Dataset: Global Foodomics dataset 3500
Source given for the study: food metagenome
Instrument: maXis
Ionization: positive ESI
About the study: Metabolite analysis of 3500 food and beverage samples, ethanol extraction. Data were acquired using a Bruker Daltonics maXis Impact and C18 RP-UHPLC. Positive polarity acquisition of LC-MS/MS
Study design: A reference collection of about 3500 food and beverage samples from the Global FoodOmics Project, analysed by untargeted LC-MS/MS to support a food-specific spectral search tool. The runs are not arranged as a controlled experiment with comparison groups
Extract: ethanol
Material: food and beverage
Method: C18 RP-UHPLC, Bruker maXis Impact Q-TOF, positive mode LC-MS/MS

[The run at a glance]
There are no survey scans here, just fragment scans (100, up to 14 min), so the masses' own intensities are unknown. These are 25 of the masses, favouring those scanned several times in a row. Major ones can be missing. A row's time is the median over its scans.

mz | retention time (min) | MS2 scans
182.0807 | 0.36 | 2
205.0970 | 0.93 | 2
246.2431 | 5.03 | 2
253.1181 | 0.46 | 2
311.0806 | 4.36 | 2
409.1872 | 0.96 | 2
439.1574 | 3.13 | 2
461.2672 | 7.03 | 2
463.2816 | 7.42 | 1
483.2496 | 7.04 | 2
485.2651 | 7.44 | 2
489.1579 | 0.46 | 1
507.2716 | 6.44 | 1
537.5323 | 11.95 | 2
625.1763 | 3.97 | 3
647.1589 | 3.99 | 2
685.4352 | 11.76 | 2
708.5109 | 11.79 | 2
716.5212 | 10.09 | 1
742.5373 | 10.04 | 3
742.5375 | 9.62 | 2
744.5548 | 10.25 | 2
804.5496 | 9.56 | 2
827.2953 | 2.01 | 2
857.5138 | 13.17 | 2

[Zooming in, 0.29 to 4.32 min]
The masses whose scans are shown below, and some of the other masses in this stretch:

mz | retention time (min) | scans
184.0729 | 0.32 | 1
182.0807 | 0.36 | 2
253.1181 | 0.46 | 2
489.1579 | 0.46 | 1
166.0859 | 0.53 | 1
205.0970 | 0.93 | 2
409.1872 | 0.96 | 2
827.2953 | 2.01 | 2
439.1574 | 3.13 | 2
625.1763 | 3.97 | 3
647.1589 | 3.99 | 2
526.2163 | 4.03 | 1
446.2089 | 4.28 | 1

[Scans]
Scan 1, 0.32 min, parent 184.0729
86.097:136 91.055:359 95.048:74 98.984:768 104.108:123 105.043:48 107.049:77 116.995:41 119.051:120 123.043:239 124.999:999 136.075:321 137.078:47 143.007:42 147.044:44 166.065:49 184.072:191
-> Phosphocholine, C[N+](C)(C)CCOP(=O)([O-])O; C5H15NO4P, [M]+. No standard was run. Estimated probability 0.90.
Peak formulas, by exact mass:
- 98.984: H4O4P+
- 124.999: C2H6O4P+
- 184.072: C5H15NO4P+ precursor
Possible structures for C5H14NO4P [M]+ (probability):
- Phosphocholine, C[N+](C)(C)CCOP(=O)([O-])O 90%
- something else 10%

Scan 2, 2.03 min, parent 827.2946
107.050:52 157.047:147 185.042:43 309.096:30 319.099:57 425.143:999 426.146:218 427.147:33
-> The ion is C36H52NaO20+. Estimated probability 0.95.
Peak formulas, by exact mass:
- 107.050: C7H7O+
- 157.047: C5H10NaO4+
- 185.042: C6H10NaO5+
- 319.099: C11H20NaO9+

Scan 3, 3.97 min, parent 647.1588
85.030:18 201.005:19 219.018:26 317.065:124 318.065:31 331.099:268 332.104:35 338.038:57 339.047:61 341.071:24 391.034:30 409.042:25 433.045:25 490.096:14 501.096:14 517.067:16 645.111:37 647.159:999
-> Likely formula C28H32O16 ([M+Na]+, ion C28H32NaO16+). Estimated probability 0.97. Likely class: Flavonoids.
Peak formulas, by exact mass:
- 317.065: C16H13O7+
- 331.099: C12H20NaO9+
- 338.038: C16H11NaO7+•
- 339.047: C16H12NaO7+
- 409.042: C17H13O12+
- 647.159: C28H32NaO16+ precursor
Possible structures for C28H32O16 [M+Na]+ (probability):
- Isorhamnetin 3-O-neohesperidoside, COc1cc(-c2oc3cc(O)cc(O)c3c(=O)c2OC2OC(CO)C(O)C(O)C2OC2OC(C)C(O)C(O)C2O)ccc1O 6%
- 7-O-Methylrutin, COc1cc(O)c2c(=O)c(OC3OC(COC4OC(C)C(O)C(O)C4O)C(O)C(O)C3O)c(-c3ccc(O)c(O)c3)oc2c1 4%
- something else 90%

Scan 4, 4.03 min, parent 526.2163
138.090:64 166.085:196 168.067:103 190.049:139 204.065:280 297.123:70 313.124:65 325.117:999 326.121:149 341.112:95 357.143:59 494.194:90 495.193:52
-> Likely formula C27H31N3O8 ([M+H]+, ion C27H32N3O8+). Estimated probability 0.82. Likely class: Tetrapyrroles and derivatives.
Peak formulas, by exact mass:
- 138.090: C8H12NO+
- 168.067: C11H8N2+•
- 190.049: C10H8NO3+
- 204.065: C11H10NO3+
- 297.123: C17H17N2O3+
- 313.124: C22H17O2+
- 325.117: C18H17N2O4+
- 341.112: C18H17N2O5+
- 357.143: C19H21N2O5+
- 494.194: C26H28N3O7+

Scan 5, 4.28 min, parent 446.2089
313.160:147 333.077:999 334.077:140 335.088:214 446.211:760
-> The ion is C19H34NaO10+. The selected precursor is its M+1 isotope peak.

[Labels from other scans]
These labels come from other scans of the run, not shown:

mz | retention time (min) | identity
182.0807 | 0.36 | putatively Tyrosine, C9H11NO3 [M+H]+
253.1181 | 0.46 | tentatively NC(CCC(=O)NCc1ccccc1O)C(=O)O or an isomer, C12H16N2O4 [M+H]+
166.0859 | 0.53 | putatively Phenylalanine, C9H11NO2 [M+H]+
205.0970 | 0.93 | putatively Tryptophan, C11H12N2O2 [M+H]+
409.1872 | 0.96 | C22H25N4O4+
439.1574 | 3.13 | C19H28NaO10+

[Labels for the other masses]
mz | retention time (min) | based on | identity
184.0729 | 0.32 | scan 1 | Phosphocholine, C5H15NO4P [M]+
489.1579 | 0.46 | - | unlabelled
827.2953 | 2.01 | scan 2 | C36H52NaO20+
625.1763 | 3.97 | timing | probably [M+H]+ of the molecule that gives 647.1589 (C28H32O16)
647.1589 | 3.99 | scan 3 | probably C28H32O16 [M+Na]+
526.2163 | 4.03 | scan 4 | probably C27H31N3O8 [M+H]+
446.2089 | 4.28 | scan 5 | perhaps an isotope peak of C19H34NaO10+

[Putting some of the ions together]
- At 3.99 min, 2 masses probably come from one molecule, C28H32O16: 647.1589 [M+Na]+ and 625.1763 [M+H]+.